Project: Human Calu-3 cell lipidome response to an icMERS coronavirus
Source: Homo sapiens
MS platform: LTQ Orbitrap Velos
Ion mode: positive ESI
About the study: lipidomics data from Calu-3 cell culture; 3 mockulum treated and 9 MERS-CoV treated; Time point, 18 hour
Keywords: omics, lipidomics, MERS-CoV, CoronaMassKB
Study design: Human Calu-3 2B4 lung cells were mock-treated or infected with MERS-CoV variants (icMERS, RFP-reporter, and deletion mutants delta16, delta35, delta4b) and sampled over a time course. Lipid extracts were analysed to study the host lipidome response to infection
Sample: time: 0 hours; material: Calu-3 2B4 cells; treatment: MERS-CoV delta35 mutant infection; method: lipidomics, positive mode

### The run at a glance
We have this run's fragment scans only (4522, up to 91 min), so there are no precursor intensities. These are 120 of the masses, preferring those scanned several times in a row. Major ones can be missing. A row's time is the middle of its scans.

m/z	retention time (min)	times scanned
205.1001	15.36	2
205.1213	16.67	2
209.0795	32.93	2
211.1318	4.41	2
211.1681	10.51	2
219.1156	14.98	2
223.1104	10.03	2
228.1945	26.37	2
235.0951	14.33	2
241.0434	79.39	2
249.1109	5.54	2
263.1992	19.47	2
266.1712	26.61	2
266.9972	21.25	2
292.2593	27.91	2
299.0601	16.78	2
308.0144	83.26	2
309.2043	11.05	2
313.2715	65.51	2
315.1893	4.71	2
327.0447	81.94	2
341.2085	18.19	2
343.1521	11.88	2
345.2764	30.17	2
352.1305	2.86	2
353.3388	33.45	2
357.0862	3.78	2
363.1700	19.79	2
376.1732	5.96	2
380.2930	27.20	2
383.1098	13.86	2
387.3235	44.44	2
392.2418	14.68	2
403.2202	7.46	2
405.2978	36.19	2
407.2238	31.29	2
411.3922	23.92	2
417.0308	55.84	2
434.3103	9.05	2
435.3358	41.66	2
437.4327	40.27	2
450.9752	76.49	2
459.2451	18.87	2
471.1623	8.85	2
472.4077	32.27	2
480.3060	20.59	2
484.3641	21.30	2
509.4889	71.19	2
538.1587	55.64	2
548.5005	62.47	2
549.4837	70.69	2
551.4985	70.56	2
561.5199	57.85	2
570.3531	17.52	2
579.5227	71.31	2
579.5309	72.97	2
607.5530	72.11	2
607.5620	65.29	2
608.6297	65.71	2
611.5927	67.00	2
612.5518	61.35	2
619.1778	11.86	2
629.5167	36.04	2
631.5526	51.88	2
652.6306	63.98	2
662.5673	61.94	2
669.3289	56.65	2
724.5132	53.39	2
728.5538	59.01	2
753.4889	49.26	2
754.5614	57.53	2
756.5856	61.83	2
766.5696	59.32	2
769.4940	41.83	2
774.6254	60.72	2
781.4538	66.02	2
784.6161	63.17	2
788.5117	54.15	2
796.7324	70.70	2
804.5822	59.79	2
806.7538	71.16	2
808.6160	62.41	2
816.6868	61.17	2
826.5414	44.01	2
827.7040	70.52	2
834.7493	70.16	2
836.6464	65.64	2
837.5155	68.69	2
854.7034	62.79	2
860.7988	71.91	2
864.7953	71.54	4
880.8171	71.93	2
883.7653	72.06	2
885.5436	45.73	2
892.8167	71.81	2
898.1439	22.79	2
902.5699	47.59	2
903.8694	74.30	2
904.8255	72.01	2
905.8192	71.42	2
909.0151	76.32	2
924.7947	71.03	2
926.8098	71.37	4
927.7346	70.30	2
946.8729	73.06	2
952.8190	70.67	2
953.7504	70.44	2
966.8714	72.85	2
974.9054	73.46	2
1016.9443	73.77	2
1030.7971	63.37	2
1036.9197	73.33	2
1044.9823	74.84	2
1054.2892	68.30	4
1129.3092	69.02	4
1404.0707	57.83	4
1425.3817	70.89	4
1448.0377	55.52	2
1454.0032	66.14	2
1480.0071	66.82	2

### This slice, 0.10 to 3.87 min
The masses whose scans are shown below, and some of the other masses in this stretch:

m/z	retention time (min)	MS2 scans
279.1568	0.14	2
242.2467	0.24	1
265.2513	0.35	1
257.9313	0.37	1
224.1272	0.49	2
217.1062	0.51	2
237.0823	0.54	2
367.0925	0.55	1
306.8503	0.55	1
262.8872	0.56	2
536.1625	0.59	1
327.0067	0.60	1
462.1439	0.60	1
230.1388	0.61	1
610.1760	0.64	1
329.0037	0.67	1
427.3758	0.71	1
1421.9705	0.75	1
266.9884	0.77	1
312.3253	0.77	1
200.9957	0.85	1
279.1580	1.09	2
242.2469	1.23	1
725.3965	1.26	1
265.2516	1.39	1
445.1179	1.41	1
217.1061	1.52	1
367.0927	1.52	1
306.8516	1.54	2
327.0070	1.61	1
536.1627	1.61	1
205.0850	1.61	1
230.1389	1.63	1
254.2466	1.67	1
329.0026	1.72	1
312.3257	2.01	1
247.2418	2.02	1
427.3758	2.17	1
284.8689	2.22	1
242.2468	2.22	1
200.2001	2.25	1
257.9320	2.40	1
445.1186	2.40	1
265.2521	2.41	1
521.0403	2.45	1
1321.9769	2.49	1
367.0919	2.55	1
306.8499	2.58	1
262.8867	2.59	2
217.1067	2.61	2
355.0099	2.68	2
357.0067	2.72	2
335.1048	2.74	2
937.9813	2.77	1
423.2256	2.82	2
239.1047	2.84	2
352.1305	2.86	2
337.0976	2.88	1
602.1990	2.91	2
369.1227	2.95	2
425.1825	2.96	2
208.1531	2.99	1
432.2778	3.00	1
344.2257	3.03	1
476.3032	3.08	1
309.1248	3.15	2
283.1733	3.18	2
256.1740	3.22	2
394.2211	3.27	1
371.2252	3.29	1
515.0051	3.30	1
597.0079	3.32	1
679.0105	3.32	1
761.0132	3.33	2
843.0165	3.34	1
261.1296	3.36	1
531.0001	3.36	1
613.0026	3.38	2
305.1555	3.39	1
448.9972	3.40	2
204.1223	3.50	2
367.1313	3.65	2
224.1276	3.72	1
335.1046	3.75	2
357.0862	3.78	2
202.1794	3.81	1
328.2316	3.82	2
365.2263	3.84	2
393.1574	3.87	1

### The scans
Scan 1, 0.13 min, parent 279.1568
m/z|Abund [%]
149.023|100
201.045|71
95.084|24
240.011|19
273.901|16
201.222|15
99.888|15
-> Ion C16H23O4+, likely [M+H]+ of C16H22O4; structure open.

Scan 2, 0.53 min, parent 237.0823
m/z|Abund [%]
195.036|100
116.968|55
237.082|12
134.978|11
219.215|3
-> Reads as inorganic or metal-containing ion.

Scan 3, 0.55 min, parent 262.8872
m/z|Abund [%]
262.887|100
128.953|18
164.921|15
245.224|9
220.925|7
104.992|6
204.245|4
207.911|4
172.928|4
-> Reads as inorganic or metal-containing ion.

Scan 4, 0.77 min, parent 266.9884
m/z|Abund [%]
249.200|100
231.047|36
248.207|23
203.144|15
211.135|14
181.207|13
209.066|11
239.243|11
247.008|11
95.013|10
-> Small ions: 95.013 C5H3O2+.

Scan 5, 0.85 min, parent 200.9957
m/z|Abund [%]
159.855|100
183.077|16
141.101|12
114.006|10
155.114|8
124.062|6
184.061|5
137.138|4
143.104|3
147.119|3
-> Reads as inorganic or metal-containing ion. This scan alone may not settle the call.

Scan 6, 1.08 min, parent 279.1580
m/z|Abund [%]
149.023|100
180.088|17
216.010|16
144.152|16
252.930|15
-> Ion C16H23O4+, likely [M+H]+ of C16H22O4; structure open. Class: Benzene and substituted derivatives.
Fragment ions:
  149.023 = C8H5O3+ (C8H18O lost)
Chance of each structure for C16H22O4 [M+H]+:
  Octyl hydrogen phthalate, CCCCCCCCOC(=O)c1ccccc1C(=O)O, p=0.26
  Diisobutyl phthalate, CC(C)COC(=O)c1ccccc1C(=O)OCC(C)C, p=0.04
  Dibutyl phthalate, CCCCOC(=O)c1ccccc1C(=O)OCCCC, p=0.04
  other, p=0.66

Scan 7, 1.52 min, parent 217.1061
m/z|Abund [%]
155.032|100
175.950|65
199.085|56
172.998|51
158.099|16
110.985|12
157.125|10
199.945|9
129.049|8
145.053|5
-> Best ion formula, uncertain: C10H17O5+. This scan alone may not settle the call. Some main peaks are unassigned, so the spectrum may be mixed.

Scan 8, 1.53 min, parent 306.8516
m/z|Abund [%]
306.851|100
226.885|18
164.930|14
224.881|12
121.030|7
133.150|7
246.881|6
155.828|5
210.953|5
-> Reads as inorganic or metal-containing ion.

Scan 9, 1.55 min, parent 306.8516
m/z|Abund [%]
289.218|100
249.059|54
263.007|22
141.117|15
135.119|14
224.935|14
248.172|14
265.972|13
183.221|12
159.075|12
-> Reads as inorganic or metal-containing ion. This scan alone may not settle the call.

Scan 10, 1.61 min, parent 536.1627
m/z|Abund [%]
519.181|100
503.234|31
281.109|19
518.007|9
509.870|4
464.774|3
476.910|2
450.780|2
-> Reads as siloxane background ion. This scan alone may not settle the call.

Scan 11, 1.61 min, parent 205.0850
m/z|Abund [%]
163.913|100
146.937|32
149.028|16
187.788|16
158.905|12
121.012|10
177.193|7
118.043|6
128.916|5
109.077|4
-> Reads as inorganic or metal-containing ion. This scan alone may not settle the call.

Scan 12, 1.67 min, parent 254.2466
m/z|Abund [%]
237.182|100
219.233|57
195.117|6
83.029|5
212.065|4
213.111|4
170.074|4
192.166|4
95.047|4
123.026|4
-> The ion is C16H32NO+. This scan alone may not settle the call. Some main peaks are unassigned, so the spectrum may be mixed.

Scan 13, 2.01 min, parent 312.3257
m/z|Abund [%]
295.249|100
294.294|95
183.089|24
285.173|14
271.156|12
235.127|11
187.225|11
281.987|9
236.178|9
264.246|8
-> Best ion formula, uncertain: C20H42NO+. This scan alone may not settle the call. Some main peaks are unassigned, so the spectrum may be mixed.

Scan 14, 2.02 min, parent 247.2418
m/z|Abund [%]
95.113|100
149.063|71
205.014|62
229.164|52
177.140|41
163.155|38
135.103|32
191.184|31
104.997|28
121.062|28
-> The ion is C18H31+. Possibly formed in the source. Some main peaks are unassigned, so the spectrum may be mixed.

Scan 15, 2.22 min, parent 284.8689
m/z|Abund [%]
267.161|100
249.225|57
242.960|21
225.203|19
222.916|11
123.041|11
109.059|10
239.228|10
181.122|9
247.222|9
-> Reads as inorganic or metal-containing ion. This scan alone may not settle the call.

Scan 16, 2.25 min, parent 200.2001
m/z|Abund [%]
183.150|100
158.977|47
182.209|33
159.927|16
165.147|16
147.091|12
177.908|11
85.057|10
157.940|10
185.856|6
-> Best ion formula, uncertain: C12H26NO+. Some main peaks are unassigned, so the spectrum may be mixed.

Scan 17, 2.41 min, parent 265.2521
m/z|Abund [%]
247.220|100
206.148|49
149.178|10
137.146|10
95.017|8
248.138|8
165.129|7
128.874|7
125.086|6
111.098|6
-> Best ion formula, uncertain: C18H33O+. This scan alone may not settle the call. Some main peaks are unassigned, so the spectrum may be mixed.

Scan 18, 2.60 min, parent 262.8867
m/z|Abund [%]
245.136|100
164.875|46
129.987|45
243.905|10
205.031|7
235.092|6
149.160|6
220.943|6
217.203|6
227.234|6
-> Reads as inorganic or metal-containing ion. This scan alone may not settle the call.

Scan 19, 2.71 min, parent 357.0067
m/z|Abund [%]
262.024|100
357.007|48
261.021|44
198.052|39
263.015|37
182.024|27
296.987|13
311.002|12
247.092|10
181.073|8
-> Precursor loses CH2O2 to 311.002, C2H4O2 to 296.987.

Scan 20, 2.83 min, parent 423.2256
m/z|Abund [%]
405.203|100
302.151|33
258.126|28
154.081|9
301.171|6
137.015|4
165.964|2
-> The ion is C25H31N2O4+. This scan alone may not settle the call. Some main peaks are unassigned, so the spectrum may be mixed.

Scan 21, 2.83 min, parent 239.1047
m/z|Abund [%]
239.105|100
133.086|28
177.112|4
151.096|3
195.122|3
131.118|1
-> Formula candidates: C8H19N2O4S+ 0.60. The first would be C8H18N2O4S as [M+H]+. Under C8H19N2O4S+: assigned product ions: 177.112 C8H17O4+, 151.096 C6H15O4+, 133.086 C6H13O3+, 131.118 C6H15N2O+.

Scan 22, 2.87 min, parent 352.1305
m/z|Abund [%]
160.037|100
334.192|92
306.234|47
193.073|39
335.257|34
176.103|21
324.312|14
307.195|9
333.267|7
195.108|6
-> Best ion formula, uncertain: C16H22N3O4S+. Some main peaks are unassigned, so the spectrum may be mixed.

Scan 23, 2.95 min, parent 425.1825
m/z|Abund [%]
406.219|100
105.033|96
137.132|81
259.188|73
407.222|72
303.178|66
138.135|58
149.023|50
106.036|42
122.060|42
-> Small ions: 137.132 C10H17+, 122.060 C7H8NO+.

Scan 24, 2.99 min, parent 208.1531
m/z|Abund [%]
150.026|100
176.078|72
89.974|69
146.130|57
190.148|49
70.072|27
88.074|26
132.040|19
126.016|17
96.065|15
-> Best ion formula, uncertain: C9H22NO4+. This scan alone may not settle the call. Some main peaks are unassigned, so the spectrum may be mixed.

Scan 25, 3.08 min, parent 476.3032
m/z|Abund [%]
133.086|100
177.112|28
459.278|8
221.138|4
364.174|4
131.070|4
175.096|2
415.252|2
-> Tentatively decaethylene glycol, OCCOCCOCCOCCOCCOCCOCCOCCOCCOCCO (C20H42O11, [M+NH4]+).
Fragment ions:
  459.278 = C20H43O11+ (NH3 lost)
  221.138 = C10H21O5+
  177.112 = C8H17O4+
  133.086 = C6H13O3+
Chance of each structure for C20H42O11 [M+NH4]+:
  decaethylene glycol, OCCOCCOCCOCCOCCOCCOCCOCCOCCOCCO, p=0.61
  other, p=0.39

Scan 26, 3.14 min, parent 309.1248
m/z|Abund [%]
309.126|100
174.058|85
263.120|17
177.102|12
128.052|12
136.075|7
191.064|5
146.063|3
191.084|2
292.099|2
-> Likely benzylpenilloic acid, CC1(C)SC(CNC(=O)Cc2ccccc2)NC1C(=O)O (C15H20N2O3S, [M+H]+).
Fragment ions:
  309.126 = C15H21N2O3S+ precursor
  263.120 = C14H19N2OS+ (CH2O2 lost)
  177.102 = C10H13N2O+ (C5H8O2S lost)
  174.058 = C7H12NO2S+ from *CC1NC(C(=O)O)C(C)(C)S1
  136.075 = C8H10NO+ from *NC(=O)Cc1ccccc1
  128.052 = C6H10NS+ (C9H11NO3 lost)
Chance of each structure for C15H20N2O3S [M+H]+:
  benzylpenilloic acid, CC1(C)SC(CNC(=O)Cc2ccccc2)NC1C(=O)O, p=0.78
  other, p=0.22

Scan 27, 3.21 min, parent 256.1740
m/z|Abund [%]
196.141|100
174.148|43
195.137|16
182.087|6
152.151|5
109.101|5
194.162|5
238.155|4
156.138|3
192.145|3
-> Best ion formula, uncertain: C10H26NO6+. This ion alone may not settle the call.

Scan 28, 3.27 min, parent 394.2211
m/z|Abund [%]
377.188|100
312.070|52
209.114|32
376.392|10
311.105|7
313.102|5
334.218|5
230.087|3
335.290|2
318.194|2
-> Best ion formula, uncertain: C21H32NO6+. This scan alone may not settle the call.

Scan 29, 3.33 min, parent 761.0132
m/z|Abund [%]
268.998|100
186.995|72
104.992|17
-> Probably not a sample metabolite as such: salt cluster ion, C18H27O18Na10+.

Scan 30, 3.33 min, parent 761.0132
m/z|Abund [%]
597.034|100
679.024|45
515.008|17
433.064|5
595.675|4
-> Probably not a sample metabolite as such: salt cluster ion, C18H27O18Na10+. This scan alone may not settle the call.

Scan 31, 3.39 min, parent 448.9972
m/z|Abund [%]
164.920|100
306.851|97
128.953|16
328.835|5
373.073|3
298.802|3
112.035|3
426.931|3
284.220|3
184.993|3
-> Reads as inorganic or metal-containing ion.

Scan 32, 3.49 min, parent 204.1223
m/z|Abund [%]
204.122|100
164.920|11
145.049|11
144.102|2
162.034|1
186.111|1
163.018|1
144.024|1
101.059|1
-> Precursor loses C3H9N to 145.049, C2H4O2 to 144.102. Small ions: 144.102 C7H14NO2+.

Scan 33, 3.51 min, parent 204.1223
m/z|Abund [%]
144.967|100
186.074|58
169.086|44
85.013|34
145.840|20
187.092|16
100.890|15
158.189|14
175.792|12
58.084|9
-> Precursor loses H2O + NH3 to 169.086.

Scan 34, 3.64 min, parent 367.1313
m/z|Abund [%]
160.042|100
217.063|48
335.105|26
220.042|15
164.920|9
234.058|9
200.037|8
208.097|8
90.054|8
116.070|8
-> Likely COC(=O)C(NC(=O)Cc1ccccc1)C1NC(C(=O)O)C(C)(C)S1 (C17H22N2O5S, [M+H]+).
Fragment ions:
  335.105 = C16H19N2O4S+ (CH4O lost)
  234.058 = C12H12NO2S+ (C5H11NO3 lost)
  220.042 = C11H10NO2S+ (C6H13NO3 lost)
  208.097 = C11H14NO3+ from *C(NC(=O)Cc1ccccc1)C(=O)OC
  200.037 = C8H10NO3S+ (C9H13NO2 lost)
  160.042 = C6H10NO2S+ from *C1NC(C(=O)O)C(C)(C)S1
  116.070 = C5H10NO2+
  90.054 = C3H8NO2+
Chance of each structure for C17H22N2O5S [M+H]+:
  COC(=O)C(NC(=O)Cc1ccccc1)C1NC(C(=O)O)C(C)(C)S1, p=0.72
  other, p=0.28

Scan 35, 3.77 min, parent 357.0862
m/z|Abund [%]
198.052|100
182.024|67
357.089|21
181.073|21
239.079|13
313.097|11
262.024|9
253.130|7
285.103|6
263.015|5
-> Likely Penicillin G, CC1(C)SC2C(NC(=O)Cc3ccccc3)C(=O)N2C1C(=O)O or a close isomer (C16H18N2O4S, [M+Na]+). Class: Peptidomimetics.
Fragment ions:
  357.089 = C16H18N2NaO4S+ precursor
  313.097 = C15H18N2NaO2S+ (CO2 lost)
  285.103 = C14H18N2NaOS+ (C2O3 lost)
  253.130 = C14H18N2NaO+ (C2O3S lost)
  239.079 = C12H12N2NaO2+ (C4H6O2S lost)
  198.052 = C10H9NNaO2+ (C6H9NO2S lost)
  182.024 = C6H9NNaO2S+ (C10H9NO2 lost)
  181.073 = C10H10N2Na+ (C6H8O4S lost)

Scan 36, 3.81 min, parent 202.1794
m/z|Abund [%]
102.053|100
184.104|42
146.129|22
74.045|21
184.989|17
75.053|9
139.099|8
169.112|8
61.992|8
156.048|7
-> Best ion formula, uncertain: C11H24NO2+. Some main peaks are unassigned, so the spectrum may be mixed.

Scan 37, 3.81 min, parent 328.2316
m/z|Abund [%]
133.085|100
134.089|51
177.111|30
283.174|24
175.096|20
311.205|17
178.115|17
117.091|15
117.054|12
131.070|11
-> Best ion formula, uncertain: C14H34NO7+.
Fragment ions:
  311.205 = C14H31O7+ (NH3 lost)
  283.174 = C12H27O7+ (C2H7N lost)
  177.111 = C8H17O4+
  175.096 = C8H15O4+
  133.085 = C6H13O3+
  131.070 = C6H11O3+
  117.091 = C6H13O2+
  117.054 = C5H9O3+
Chance of each structure for C14H30O7 [M+NH4]+:
  CCOCCOCCOCCOCCOCCOCCO, p=0.45
  other, p=0.55

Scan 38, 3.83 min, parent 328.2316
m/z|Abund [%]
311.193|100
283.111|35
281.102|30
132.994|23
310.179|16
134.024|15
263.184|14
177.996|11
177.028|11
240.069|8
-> Best ion formula, uncertain: C14H34NO7+. This scan alone may not settle the call.

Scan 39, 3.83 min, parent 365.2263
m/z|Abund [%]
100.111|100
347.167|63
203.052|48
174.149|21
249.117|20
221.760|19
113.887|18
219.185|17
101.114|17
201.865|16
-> Small ions: 174.149 C9H20NO2+, 100.111 C6H14N+.

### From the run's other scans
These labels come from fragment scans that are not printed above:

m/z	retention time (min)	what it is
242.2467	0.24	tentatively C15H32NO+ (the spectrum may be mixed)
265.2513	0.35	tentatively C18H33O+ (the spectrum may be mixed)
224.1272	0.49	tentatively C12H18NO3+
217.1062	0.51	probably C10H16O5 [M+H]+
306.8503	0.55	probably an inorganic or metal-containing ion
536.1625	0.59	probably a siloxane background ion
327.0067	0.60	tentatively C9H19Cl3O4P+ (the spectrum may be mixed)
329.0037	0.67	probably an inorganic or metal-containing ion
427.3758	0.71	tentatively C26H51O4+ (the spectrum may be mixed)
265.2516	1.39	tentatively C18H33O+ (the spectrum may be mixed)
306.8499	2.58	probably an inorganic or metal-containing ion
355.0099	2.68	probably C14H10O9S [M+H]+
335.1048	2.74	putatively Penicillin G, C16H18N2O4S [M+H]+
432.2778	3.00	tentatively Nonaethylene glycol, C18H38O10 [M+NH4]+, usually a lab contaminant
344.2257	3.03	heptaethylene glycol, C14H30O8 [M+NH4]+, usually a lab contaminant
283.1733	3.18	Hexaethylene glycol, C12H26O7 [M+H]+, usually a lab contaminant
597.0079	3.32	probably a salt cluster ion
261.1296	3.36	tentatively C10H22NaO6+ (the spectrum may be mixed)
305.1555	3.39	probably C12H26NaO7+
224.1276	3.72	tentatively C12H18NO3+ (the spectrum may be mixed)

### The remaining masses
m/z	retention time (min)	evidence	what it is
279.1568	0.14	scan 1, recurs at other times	probably C16H22O4 [M+H]+ (perhaps background, or a peak's tail)
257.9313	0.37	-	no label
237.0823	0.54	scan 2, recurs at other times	probably an inorganic or metal-containing ion (perhaps background, or a peak's tail)
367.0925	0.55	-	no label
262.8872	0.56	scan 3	probably an inorganic or metal-containing ion
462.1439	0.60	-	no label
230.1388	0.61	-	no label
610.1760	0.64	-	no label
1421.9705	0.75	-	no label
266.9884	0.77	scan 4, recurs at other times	no label (perhaps background, or a peak's tail)
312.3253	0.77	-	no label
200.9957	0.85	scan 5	probably an inorganic or metal-containing ion
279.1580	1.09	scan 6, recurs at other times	probably C16H22O4 [M+H]+ (perhaps background, or a peak's tail)
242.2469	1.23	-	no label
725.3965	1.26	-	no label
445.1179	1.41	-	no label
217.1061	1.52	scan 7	tentatively C10H17O5+ (the spectrum may be mixed)
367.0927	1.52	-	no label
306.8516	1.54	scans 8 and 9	probably an inorganic or metal-containing ion
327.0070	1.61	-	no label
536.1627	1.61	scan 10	probably a siloxane background ion
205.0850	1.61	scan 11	probably an inorganic or metal-containing ion
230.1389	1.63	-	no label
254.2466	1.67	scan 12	probably C16H32NO+ (the spectrum may be mixed)
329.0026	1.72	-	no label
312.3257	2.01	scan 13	tentatively C20H42NO+ (the spectrum may be mixed)
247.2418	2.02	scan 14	probably C18H31+ (the spectrum may be mixed)
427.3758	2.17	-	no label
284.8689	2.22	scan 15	probably an inorganic or metal-containing ion
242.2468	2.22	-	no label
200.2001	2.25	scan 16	tentatively C12H26NO+ (the spectrum may be mixed)
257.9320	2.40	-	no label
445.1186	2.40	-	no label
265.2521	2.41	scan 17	tentatively C18H33O+ (the spectrum may be mixed)
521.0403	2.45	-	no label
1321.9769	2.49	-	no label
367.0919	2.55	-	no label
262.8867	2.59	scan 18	probably an inorganic or metal-containing ion
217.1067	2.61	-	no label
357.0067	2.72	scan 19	no label
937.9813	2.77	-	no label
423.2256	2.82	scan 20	probably C25H31N2O4+ (the spectrum may be mixed)
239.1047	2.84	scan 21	no label
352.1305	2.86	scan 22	tentatively C16H22N3O4S+ (the spectrum may be mixed)
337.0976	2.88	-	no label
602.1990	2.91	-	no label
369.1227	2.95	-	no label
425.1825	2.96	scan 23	no label
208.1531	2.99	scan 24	tentatively C9H22NO4+ (the spectrum may be mixed)
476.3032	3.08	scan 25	tentatively decaethylene glycol, C20H42O11 [M+NH4]+, usually a lab contaminant
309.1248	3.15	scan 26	likely benzylpenilloic acid, C15H20N2O3S [M+H]+
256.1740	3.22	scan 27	tentatively C10H26NO6+
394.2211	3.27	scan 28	tentatively C21H32NO6+
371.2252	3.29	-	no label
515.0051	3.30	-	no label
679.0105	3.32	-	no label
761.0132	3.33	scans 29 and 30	probably a salt cluster ion
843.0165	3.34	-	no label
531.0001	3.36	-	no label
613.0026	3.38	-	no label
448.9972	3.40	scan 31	probably an inorganic or metal-containing ion
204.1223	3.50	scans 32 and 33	no label
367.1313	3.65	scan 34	likely COC(=O)C(NC(=O)Cc1ccccc1)C1NC(C(=O)O)C(C)(C)S1, C17H22N2O5S [M+H]+
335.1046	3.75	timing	probably [M+H]+ of the molecule that gives 357.0862 (likely Penicillin G or an isomer)
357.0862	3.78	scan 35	likely Penicillin G or an isomer, C16H18N2O4S [M+Na]+
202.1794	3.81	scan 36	tentatively C11H24NO2+ (the spectrum may be mixed)
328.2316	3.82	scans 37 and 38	tentatively C14H34NO7+
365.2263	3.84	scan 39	no label
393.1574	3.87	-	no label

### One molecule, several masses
- At 3.78 min, 2 masses probably come from one molecule, likely Penicillin G or an isomer (C16H18N2O4S): 357.0862 [M+Na]+ and 335.1046 [M+H]+.